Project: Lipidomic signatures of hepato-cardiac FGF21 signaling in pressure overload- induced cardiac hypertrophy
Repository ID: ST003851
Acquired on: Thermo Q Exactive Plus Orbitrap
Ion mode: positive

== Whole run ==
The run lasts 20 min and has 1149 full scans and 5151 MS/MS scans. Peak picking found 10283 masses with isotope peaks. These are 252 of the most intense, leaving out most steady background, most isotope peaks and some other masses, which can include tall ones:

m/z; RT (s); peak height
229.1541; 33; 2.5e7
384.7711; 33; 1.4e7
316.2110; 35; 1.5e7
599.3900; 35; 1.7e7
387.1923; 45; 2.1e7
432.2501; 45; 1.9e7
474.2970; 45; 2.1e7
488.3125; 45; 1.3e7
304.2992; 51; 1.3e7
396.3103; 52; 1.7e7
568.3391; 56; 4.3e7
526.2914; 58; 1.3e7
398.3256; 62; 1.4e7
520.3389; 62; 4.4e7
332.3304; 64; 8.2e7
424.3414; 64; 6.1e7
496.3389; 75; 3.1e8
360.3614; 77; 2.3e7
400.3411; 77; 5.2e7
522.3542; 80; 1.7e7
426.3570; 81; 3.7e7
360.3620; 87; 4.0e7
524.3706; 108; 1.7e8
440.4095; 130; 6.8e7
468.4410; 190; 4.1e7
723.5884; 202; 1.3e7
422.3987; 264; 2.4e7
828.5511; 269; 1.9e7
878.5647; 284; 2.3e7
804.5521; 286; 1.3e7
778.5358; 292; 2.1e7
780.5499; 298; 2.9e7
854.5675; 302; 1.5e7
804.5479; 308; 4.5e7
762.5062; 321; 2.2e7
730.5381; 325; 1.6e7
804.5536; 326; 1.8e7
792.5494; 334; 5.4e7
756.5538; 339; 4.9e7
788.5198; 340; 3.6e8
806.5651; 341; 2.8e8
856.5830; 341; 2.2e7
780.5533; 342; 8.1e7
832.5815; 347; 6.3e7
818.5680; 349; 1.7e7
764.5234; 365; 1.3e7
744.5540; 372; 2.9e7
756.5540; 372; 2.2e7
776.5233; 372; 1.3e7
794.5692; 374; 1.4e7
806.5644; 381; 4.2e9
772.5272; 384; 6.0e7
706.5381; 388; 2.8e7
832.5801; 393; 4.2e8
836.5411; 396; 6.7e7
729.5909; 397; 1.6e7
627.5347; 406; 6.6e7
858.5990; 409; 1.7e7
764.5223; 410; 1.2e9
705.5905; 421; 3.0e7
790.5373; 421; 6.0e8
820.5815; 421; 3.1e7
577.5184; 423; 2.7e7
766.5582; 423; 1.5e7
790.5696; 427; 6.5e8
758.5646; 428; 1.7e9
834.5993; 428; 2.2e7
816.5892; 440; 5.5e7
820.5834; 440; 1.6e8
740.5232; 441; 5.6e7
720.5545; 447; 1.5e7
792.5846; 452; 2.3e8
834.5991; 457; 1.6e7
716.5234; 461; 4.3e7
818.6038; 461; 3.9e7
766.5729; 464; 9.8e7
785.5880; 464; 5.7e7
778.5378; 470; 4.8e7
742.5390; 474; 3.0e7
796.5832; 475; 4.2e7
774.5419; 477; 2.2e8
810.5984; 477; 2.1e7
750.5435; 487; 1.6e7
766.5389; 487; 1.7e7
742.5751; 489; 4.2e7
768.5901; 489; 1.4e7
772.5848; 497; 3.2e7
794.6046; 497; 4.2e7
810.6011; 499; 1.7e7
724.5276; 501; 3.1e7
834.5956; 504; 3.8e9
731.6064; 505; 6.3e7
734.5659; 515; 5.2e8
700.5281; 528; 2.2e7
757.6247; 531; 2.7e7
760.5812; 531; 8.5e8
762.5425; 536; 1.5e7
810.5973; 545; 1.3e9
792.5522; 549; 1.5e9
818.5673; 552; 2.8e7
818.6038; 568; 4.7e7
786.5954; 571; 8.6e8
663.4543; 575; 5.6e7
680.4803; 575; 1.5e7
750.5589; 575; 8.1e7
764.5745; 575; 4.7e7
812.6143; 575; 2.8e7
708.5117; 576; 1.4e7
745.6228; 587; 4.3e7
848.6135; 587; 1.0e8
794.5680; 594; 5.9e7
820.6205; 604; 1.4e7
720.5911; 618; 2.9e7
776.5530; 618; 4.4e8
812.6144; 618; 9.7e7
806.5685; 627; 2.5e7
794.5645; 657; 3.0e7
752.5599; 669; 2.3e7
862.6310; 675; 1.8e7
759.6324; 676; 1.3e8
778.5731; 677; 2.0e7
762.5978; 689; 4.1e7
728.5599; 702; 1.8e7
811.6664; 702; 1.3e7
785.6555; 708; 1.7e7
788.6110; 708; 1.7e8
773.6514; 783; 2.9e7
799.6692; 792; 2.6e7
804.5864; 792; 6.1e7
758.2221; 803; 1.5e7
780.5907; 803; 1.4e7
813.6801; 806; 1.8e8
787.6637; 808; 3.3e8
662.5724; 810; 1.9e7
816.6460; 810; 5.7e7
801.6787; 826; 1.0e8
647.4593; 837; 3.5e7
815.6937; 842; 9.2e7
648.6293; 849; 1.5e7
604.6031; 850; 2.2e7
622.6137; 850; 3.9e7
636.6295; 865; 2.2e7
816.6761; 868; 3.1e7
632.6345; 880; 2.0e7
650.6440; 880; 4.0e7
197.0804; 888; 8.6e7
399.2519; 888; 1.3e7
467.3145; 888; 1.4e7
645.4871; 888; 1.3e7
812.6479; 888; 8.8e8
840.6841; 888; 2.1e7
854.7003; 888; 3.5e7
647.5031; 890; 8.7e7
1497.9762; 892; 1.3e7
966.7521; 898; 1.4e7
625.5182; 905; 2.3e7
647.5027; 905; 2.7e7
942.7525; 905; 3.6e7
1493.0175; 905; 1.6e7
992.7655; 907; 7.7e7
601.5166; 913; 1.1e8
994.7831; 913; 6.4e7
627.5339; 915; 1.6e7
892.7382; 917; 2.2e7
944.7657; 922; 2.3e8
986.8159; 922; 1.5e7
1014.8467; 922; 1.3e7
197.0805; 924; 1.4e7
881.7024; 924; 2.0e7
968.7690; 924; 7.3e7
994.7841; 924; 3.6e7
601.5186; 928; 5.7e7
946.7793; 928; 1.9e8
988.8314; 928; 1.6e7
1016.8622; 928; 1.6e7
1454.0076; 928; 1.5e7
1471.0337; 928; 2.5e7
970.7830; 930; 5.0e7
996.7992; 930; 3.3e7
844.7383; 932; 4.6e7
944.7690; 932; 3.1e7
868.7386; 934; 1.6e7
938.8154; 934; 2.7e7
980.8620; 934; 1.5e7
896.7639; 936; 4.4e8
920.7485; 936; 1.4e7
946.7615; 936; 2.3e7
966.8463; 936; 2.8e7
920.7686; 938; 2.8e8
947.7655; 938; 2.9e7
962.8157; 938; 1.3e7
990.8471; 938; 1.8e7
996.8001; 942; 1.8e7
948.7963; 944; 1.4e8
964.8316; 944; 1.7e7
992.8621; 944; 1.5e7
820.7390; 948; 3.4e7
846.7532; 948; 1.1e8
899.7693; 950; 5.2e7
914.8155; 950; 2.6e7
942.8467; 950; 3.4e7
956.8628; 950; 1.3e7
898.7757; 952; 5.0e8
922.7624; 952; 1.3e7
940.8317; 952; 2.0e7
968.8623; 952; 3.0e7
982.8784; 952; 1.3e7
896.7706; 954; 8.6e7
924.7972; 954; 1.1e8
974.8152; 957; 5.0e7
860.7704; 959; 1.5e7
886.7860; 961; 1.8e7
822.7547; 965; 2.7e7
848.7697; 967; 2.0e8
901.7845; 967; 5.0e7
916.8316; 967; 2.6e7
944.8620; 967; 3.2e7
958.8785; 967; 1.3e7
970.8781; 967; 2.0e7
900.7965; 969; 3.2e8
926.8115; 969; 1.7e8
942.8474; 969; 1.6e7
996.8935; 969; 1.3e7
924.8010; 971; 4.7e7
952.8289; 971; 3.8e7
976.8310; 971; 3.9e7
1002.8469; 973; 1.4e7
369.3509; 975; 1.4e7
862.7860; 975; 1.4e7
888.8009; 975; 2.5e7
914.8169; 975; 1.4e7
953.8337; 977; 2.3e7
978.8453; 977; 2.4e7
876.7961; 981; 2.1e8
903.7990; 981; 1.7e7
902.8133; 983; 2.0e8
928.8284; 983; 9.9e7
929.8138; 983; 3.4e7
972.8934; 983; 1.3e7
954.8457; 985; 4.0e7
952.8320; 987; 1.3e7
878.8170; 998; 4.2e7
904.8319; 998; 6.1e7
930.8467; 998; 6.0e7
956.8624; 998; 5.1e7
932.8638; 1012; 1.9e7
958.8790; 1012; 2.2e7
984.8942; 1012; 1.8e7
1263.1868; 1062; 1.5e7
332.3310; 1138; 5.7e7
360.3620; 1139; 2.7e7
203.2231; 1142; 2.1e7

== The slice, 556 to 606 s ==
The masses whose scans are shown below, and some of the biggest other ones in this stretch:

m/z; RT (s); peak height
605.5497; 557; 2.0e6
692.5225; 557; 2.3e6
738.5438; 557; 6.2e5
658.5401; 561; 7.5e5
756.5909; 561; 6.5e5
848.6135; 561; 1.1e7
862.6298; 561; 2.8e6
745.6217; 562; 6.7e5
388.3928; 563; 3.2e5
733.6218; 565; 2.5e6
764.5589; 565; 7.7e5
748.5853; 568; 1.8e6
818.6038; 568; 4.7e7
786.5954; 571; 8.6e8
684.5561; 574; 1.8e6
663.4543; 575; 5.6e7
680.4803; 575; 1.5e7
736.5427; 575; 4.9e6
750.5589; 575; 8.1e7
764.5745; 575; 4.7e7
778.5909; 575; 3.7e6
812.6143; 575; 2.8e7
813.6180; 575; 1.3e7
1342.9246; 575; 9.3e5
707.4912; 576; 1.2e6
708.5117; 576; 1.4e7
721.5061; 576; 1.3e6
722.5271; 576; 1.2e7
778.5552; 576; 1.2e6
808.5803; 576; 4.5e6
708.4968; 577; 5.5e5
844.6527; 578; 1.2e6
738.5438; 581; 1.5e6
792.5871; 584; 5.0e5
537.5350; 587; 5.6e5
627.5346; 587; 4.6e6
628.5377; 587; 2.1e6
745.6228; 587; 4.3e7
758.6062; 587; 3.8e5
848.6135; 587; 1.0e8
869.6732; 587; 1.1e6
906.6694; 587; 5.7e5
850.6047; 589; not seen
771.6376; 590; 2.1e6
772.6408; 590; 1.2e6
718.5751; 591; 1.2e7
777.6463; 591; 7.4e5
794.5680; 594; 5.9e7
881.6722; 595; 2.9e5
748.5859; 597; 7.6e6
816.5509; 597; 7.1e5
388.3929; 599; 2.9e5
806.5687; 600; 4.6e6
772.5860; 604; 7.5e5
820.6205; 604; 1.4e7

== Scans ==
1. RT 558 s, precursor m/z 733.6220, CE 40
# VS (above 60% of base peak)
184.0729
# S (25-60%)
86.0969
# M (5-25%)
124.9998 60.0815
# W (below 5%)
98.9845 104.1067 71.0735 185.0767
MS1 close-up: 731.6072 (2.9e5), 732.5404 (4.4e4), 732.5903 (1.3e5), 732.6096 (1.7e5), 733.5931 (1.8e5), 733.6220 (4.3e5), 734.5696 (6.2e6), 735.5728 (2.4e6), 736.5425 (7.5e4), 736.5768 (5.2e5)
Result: sphingomyelin; SM 36:0;O2; C41H85N2O6P; [M+H]+.
Annotated peaks: m/z 184.0729 C5H15NO4P+; m/z 124.9998 C2H6O4P+; m/z 86.0969 C5H12N+; m/z 60.0815 C3H10N+

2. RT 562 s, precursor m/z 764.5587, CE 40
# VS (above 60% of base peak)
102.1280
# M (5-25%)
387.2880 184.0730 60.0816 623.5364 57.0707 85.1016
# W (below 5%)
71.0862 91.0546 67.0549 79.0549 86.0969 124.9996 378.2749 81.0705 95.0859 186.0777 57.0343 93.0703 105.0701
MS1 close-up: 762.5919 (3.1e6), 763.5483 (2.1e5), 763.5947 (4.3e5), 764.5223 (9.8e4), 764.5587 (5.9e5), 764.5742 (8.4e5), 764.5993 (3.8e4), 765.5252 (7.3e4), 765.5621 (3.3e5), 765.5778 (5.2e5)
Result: By mass alone: 102.1280 C6H16N+, 85.1016 C6H13+, 60.0816 C3H10N+, 57.0707 C4H9+. The spectrum may be mixed.

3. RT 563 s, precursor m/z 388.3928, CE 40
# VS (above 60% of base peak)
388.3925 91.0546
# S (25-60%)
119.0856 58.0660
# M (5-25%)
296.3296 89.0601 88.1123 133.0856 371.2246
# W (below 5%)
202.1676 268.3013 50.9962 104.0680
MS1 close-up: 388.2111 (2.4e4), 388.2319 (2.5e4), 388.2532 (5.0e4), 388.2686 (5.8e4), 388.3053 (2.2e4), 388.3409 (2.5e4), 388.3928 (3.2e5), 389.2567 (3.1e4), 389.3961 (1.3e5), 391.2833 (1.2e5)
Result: [M]+ of C27H50N; probably N-Benzyldimethylstearyl ammonium, CCCCCCCCCCCCCCCCCC[N+](C)(C)Cc1ccccc1 or a near isomer. Class: Benzene and substituted derivatives.
Annotated peaks: m/z 388.3925 precursor; m/z 268.3013 C18H38N+; m/z 119.0856 C9H11+; m/z 91.0546 C7H7+; m/z 88.1123 C5H14N+; m/z 58.0660 C3H8N+

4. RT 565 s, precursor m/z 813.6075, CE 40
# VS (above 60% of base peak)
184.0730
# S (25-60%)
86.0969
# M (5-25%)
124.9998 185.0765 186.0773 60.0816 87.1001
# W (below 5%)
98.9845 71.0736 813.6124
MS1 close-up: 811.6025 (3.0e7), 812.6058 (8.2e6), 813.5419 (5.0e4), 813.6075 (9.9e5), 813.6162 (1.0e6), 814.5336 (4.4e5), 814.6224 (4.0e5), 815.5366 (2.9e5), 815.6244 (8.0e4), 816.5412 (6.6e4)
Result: The ion is C43H87N2NaO8P+. This ion alone may not settle the call.
Annotated peaks: m/z 813.6124 precursor; m/z 86.0969 C5H12N+; m/z 60.0816 C3H10N+

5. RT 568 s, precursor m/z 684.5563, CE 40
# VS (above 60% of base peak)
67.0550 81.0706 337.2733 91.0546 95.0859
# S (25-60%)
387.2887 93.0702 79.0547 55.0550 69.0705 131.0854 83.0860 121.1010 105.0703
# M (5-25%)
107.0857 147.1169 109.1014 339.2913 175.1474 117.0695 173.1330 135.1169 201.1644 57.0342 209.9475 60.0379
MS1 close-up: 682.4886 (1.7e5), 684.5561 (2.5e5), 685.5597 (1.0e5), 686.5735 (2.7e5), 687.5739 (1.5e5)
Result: Ion C43H74NO5+, likely [M+NH4]+ of C43H70O5; structure open. Class: Glycerolipids.
Annotated peaks: m/z 387.2887 C25H39O3+; m/z 339.2913 C21H39O3+; m/z 337.2733 C21H37O3+; m/z 201.1644 C15H21+; m/z 173.1330 C13H17+; m/z 147.1169 C11H15+; m/z 135.1169 C10H15+; m/z 131.0854 C10H11+; m/z 121.1010 C9H13+; m/z 117.0695 C9H9+; m/z 109.1014 C8H13+; m/z 107.0857 C8H11+; m/z 105.0703 C8H9+; m/z 95.0859 C7H11+; m/z 93.0702 C7H9+; m/z 91.0546 C7H7+; m/z 83.0860 C6H11+; m/z 81.0706 C6H9+; m/z 79.0547 C6H7+; m/z 69.0705 C5H9+; m/z 67.0550 C5H7+; m/z 57.0342 C3H5O+; m/z 55.0550 C4H7+

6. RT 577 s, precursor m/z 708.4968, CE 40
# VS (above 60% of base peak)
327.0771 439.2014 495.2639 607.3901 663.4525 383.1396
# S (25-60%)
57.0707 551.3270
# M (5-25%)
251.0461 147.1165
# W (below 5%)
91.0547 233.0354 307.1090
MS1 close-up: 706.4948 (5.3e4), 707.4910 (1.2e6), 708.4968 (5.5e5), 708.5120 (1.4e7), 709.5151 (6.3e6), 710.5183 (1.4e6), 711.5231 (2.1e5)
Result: By mass alone: 147.1165 C11H15+, 57.0707 C4H9+. The spectrum may be mixed.

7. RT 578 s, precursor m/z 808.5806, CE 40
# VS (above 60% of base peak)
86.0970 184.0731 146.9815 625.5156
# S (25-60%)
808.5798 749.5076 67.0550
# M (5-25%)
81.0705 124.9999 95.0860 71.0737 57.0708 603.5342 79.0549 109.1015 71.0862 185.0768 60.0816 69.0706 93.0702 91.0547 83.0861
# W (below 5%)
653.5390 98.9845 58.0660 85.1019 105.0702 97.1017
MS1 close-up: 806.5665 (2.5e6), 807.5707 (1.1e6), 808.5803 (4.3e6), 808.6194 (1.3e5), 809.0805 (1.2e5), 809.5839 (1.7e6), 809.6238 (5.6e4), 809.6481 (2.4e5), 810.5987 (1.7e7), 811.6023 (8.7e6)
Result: Tentative composition C44H84NNaO8P+.
Annotated peaks: m/z 808.5798 precursor; m/z 749.5076 C41H75NaO8P+ loss of C3H9N; m/z 146.9815 C2H5NaO4P+; m/z 109.1015 C8H13+; m/z 95.0860 C7H11+; m/z 93.0702 C7H9+; m/z 91.0547 C7H7+; m/z 86.0970 C5H12N+; m/z 83.0861 C6H11+; m/z 81.0705 C6H9+; m/z 79.0549 C6H7+; m/z 71.0862 C5H11+; m/z 69.0706 C5H9+; m/z 67.0550 C5H7+; m/z 60.0816 C3H10N+; m/z 57.0708 C4H9+

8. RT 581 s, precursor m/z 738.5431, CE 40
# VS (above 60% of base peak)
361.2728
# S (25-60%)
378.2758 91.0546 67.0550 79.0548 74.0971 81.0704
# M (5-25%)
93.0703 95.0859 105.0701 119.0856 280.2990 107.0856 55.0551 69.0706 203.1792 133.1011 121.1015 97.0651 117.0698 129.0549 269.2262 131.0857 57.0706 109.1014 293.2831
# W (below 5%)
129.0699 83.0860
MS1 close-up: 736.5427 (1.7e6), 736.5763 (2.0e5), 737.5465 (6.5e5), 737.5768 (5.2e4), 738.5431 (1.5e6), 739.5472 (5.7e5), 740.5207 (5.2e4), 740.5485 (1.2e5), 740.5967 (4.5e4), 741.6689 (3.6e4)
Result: The ion is C42H77NO7P+. Class: Glycerophospholipids.
Annotated peaks: m/z 378.2758 C19H41NO4P+; m/z 361.2728 C23H37O3+; m/z 293.2831 C20H37O+; m/z 269.2262 C20H29+; m/z 203.1792 C15H23+; m/z 133.1011 C10H13+; m/z 131.0857 C10H11+; m/z 129.0699 C10H9+; m/z 129.0549 C6H9O3+; m/z 121.1015 C9H13+; m/z 119.0856 C9H11+; m/z 117.0698 C9H9+; m/z 109.1014 C8H13+; m/z 107.0856 C8H11+; m/z 105.0701 C8H9+; m/z 97.0651 C6H9O+; m/z 95.0859 C7H11+; m/z 93.0703 C7H9+; m/z 91.0546 C7H7+; m/z 83.0860 C6H11+; m/z 81.0704 C6H9+; m/z 79.0548 C6H7+; m/z 74.0971 C4H12N+; m/z 69.0706 C5H9+; m/z 67.0550 C5H7+; m/z 57.0706 C4H9+; m/z 55.0551 C4H7+

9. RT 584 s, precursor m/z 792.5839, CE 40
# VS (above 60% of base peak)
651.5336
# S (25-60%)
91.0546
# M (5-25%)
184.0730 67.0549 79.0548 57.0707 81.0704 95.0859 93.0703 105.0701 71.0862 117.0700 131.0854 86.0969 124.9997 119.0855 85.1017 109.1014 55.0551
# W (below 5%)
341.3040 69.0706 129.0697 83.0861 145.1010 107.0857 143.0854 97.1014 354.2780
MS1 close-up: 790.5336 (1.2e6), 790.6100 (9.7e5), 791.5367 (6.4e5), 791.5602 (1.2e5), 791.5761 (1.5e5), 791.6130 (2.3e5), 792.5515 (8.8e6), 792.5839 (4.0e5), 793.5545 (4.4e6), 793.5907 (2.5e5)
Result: Tentatively the lipid PC O-38:6 (C46H82NO7P, [M+H]+). The spectrum may be mixed.
Annotated peaks: m/z 184.0730 C5H15NO4P+; m/z 131.0854 C10H11+; m/z 129.0697 C10H9+; m/z 124.9997 C2H6O4P+; m/z 119.0855 C9H11+; m/z 117.0700 C9H9+; m/z 109.1014 C8H13+; m/z 105.0701 C8H9+; m/z 95.0859 C7H11+; m/z 93.0703 C7H9+; m/z 91.0546 C7H7+; m/z 86.0969 C5H12N+; m/z 85.1017 C6H13+; m/z 81.0704 C6H9+; m/z 79.0548 C6H7+; m/z 71.0862 C5H11+; m/z 69.0706 C5H9+; m/z 67.0549 C5H7+; m/z 57.0707 C4H9+; m/z 55.0551 C4H7+

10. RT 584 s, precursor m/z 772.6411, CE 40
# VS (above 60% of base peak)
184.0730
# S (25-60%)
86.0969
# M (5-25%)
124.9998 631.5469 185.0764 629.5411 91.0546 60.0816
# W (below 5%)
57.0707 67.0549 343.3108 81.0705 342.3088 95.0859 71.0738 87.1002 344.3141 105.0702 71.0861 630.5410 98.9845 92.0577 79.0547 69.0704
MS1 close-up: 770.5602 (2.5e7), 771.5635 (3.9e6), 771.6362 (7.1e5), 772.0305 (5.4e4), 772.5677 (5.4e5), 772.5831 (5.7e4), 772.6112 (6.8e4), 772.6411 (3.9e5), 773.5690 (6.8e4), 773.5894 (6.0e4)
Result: By mass alone: 91.0546 C7H7+, 86.0969 C5H12N+, 60.0816 C3H10N+. The spectrum may be mixed.

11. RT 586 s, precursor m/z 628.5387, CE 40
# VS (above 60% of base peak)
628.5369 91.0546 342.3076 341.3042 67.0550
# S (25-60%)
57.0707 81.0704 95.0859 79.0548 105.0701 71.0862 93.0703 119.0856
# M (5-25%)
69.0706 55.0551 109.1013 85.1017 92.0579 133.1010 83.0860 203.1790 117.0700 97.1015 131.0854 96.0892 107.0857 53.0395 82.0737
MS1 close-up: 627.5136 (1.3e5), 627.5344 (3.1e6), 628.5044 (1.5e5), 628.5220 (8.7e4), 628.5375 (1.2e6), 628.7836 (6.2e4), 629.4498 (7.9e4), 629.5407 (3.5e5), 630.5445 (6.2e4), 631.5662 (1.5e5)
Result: By mass alone: 133.1010 C10H13+, 131.0854 C10H11+, 119.0856 C9H11+, 117.0700 C9H9+, 109.1013 C8H13+, 107.0857 C8H11+, 105.0701 C8H9+, 97.1015 C7H13+, 95.0859 C7H11+, 93.0703 C7H9+, 91.0546 C7H7+, 85.1017 C6H13+, 83.0860 C6H11+, 81.0704 C6H9+, 79.0548 C6H7+, 71.0862 C5H11+, 69.0706 C5H9+, 67.0550 C5H7+, 57.0707 C4H9+, 55.0551 C4H7+, 53.0395 C4H5+. Often a marker: 91.0546 (benzyl or tropylium); isomers are possible.

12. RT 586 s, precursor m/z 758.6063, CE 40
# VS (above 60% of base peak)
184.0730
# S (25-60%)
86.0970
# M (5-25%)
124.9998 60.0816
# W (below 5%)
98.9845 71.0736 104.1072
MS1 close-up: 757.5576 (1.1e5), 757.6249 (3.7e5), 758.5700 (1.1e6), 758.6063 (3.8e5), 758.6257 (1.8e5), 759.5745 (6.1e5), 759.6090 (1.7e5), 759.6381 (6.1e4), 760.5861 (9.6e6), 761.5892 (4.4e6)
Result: Ion C43H85NO7P+, likely [M+H]+ of C43H84NO7P; structure open. Class: Glycerophospholipids.
Annotated peaks: m/z 184.0730 C5H15NO4P+; m/z 124.9998 C2H6O4P+; m/z 86.0970 C5H12N+; m/z 60.0816 C3H10N+

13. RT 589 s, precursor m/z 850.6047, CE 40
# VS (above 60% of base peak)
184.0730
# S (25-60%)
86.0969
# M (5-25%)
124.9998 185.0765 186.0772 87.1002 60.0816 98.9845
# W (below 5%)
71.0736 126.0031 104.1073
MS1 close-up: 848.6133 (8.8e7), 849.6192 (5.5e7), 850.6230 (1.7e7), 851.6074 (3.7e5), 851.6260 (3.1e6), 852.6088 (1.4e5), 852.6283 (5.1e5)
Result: By mass alone: 86.0969 C5H12N+, 60.0816 C3H10N+.

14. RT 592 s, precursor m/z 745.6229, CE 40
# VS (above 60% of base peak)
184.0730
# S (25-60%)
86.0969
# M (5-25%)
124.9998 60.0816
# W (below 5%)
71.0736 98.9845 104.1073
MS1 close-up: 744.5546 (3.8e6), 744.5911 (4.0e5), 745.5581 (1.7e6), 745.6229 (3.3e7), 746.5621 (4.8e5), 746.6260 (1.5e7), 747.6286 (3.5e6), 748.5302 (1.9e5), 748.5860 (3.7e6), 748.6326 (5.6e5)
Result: Level 3: SM 37:1;O2 | C42H85N2O6P | [M+H]+. Sum composition; the individual chains are not resolved.
Annotated peaks: m/z 184.0730 C5H15NO4P+; m/z 124.9998 C2H6O4P+; m/z 86.0969 C5H12N+; m/z 60.0816 C3H10N+

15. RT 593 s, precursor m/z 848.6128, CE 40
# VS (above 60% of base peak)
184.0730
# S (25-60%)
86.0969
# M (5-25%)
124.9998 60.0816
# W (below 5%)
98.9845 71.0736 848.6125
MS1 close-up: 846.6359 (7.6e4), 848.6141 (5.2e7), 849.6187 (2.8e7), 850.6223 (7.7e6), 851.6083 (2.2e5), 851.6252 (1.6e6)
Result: The ion is C49H87NO8P+. Class: Glycerophospholipids.
Annotated peaks: m/z 848.6125 precursor; m/z 184.0730 C5H15NO4P+; m/z 124.9998 C2H6O4P+; m/z 98.9845 H4O4P+; m/z 86.0969 C5H12N+; m/z 60.0816 C3H10N+

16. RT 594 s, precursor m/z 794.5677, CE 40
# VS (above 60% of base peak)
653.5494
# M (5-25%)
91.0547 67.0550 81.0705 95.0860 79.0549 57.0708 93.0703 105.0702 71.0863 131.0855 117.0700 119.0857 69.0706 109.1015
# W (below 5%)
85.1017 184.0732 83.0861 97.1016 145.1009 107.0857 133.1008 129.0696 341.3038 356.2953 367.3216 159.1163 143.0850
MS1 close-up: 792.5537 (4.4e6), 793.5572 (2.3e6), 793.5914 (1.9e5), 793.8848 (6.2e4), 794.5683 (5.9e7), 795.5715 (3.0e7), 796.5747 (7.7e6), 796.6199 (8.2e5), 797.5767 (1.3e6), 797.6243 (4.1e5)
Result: Fragments are those of a phosphatidylethanolamine. Mass fits PE 40:5, C45H80NO8P, as [M+H]+.
Annotated peaks: m/z 131.0855 C10H11+; m/z 119.0857 C9H11+; m/z 117.0700 C9H9+; m/z 109.1015 C8H13+; m/z 105.0702 C8H9+; m/z 95.0860 C7H11+; m/z 93.0703 C7H9+; m/z 91.0547 C7H7+; m/z 85.1017 C6H13+; m/z 83.0861 C6H11+; m/z 81.0705 C6H9+; m/z 79.0549 C6H7+; m/z 71.0863 C5H11+; m/z 69.0706 C5H9+; m/z 67.0550 C5H7+; m/z 57.0708 C4H9+

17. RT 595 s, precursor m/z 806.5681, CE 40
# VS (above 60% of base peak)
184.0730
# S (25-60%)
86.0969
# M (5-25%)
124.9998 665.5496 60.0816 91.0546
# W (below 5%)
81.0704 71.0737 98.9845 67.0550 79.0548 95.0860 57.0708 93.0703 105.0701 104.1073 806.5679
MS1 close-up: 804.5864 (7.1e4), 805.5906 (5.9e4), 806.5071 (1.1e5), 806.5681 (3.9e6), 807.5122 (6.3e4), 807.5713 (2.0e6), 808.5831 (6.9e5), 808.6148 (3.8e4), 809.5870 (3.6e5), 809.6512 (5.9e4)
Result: The ion is C46H81NO8P+. Class: Glycerophospholipids.
Annotated peaks: m/z 806.5679 precursor; m/z 184.0730 C5H15NO4P+; m/z 124.9998 C2H6O4P+; m/z 91.0546 C7H7+; m/z 86.0969 C5H12N+; m/z 60.0816 C3H10N+

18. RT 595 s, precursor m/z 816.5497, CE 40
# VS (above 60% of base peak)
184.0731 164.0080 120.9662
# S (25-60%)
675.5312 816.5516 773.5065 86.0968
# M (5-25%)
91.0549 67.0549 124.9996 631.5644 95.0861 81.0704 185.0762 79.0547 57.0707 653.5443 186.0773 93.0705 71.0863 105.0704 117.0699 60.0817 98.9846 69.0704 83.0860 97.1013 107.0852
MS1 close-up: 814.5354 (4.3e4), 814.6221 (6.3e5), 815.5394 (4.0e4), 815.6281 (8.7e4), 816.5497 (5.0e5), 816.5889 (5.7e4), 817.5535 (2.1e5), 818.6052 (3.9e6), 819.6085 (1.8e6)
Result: Tentative composition C45H80NNaO8P+. Class: Glycerophospholipids.
Annotated peaks: m/z 816.5516 precursor; m/z 164.0080 C2H8NNaO4P+; m/z 117.0699 C9H9+; m/z 107.0852 C8H11+; m/z 105.0704 C8H9+; m/z 97.1013 C7H13+; m/z 95.0861 C7H11+; m/z 93.0705 C7H9+; m/z 91.0549 C7H7+; m/z 86.0968 C5H12N+; m/z 83.0860 C6H11+; m/z 81.0704 C6H9+; m/z 79.0547 C6H7+; m/z 71.0863 C5H11+; m/z 69.0704 C5H9+; m/z 67.0549 C5H7+; m/z 60.0817 C3H10N+; m/z 57.0707 C4H9+

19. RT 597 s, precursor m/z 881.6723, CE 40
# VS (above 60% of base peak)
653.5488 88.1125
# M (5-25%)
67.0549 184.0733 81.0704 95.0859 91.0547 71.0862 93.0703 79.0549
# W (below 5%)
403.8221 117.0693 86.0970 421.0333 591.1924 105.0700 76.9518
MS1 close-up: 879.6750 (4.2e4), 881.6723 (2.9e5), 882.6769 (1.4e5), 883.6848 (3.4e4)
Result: By mass alone: 95.0859 C7H11+, 93.0703 C7H9+, 91.0547 C7H7+, 88.1125 C5H14N+, 81.0704 C6H9+, 79.0549 C6H7+, 71.0862 C5H11+, 67.0549 C5H7+.

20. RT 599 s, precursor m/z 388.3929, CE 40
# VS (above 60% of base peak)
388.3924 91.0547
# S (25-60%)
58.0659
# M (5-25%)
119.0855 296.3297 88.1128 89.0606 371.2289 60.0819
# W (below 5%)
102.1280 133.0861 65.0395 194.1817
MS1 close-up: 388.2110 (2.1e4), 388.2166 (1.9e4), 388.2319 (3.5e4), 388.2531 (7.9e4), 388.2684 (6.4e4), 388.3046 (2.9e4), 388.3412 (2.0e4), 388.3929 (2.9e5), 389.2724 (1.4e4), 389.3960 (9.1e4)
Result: The ion is C27H50N+. Class: Benzene and substituted derivatives.
Annotated peaks: m/z 388.3924 precursor; m/z 119.0855 C9H11+; m/z 102.1280 C6H16N+; m/z 91.0547 C7H7+; m/z 88.1128 C5H14N+; m/z 65.0395 C5H5+; m/z 60.0819 C3H10N+; m/z 58.0659 C3H8N+

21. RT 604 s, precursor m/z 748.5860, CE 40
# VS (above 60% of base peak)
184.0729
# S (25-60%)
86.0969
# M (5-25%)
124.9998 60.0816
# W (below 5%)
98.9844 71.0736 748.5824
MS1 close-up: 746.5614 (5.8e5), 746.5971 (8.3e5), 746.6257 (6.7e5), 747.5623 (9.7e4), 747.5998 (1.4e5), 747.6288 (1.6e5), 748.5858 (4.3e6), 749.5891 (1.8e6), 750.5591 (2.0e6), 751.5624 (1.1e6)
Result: phosphatidylcholine; PC 33:0; C41H82NO8P; [M+H]+.
Annotated peaks: m/z 748.5824 precursor; m/z 184.0729 C5H15NO4P+; m/z 124.9998 C2H6O4P+; m/z 86.0969 C5H12N+; m/z 60.0816 C3H10N+

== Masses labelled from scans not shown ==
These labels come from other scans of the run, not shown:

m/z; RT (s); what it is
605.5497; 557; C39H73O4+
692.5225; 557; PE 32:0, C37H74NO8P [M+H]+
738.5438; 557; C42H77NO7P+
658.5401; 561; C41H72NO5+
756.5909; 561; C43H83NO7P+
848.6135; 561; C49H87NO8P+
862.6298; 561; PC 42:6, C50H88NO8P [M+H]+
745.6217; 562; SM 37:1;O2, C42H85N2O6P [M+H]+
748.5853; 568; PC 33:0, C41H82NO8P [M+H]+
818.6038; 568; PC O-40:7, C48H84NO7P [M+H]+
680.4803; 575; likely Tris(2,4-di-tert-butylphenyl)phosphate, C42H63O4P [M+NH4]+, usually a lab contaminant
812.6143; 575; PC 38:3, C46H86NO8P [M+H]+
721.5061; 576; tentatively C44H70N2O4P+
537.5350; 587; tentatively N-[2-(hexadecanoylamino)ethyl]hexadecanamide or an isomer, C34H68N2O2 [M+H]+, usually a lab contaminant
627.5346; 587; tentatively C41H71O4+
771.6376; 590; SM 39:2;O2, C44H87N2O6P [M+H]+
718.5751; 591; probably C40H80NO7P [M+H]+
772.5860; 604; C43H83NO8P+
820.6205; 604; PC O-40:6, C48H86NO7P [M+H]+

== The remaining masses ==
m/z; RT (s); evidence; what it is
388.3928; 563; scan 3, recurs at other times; likely N-Benzyldimethylstearyl ammonium or an isomer, C27H50N [M]+, usually a lab contaminant (perhaps background, or a peak's tail)
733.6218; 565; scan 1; SM 36:0;O2, C41H85N2O6P [M+H]+
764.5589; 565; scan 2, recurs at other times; not assigned (perhaps background, or a peak's tail)
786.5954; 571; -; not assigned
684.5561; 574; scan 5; probably C43H70O5 [M+NH4]+
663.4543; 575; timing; probably [M+H]+ of the molecule that gives 680.4803 (likely Tris(2,4-di-tert-butylphenyl)phosphate), usually a lab contaminant
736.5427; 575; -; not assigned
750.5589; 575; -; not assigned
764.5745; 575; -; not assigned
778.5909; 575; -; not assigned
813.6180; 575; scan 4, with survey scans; probably an isotope peak of 812.6143, and not the ion that its scan alone suggests
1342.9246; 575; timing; probably [2M+NH4]+ of the molecule that gives 680.4803 (likely Tris(2,4-di-tert-butylphenyl)phosphate), usually a lab contaminant
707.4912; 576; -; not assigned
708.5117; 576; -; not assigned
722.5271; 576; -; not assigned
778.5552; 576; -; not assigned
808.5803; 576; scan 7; tentatively C44H84NNaO8P+
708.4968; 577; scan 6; not assigned
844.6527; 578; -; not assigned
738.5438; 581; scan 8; C42H77NO7P+
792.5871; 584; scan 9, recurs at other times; tentatively PC O-38:6, C46H82NO7P [M+H]+ (the spectrum may be mixed) (perhaps background, or a peak's tail)
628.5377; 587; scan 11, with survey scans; probably an isotope peak of 627.5346
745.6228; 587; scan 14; SM 37:1;O2, C42H85N2O6P [M+H]+
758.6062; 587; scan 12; probably C43H84NO7P [M+H]+
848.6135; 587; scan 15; C49H87NO8P+
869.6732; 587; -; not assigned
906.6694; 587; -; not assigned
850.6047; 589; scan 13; not assigned
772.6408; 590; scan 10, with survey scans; probably an isotope peak of 771.6376
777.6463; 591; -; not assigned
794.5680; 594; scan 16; PE 40:5, C45H80NO8P [M+H]+
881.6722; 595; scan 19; not assigned
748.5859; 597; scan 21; PC 33:0, C41H82NO8P [M+H]+
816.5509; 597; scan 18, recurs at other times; tentatively C45H80NNaO8P+ (perhaps background, or a peak's tail)
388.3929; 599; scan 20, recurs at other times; C27H50N+ (perhaps background, or a peak's tail)
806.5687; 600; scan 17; C46H81NO8P+

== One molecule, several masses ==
- At 575 s, 3 masses probably come from one molecule, likely Tris(2,4-di-tert-butylphenyl)phosphate (C42H63O4P), usually a lab contaminant: 680.4803 [M+NH4]+, 663.4543 [M+H]+ and 1342.9246 [2M+NH4]+.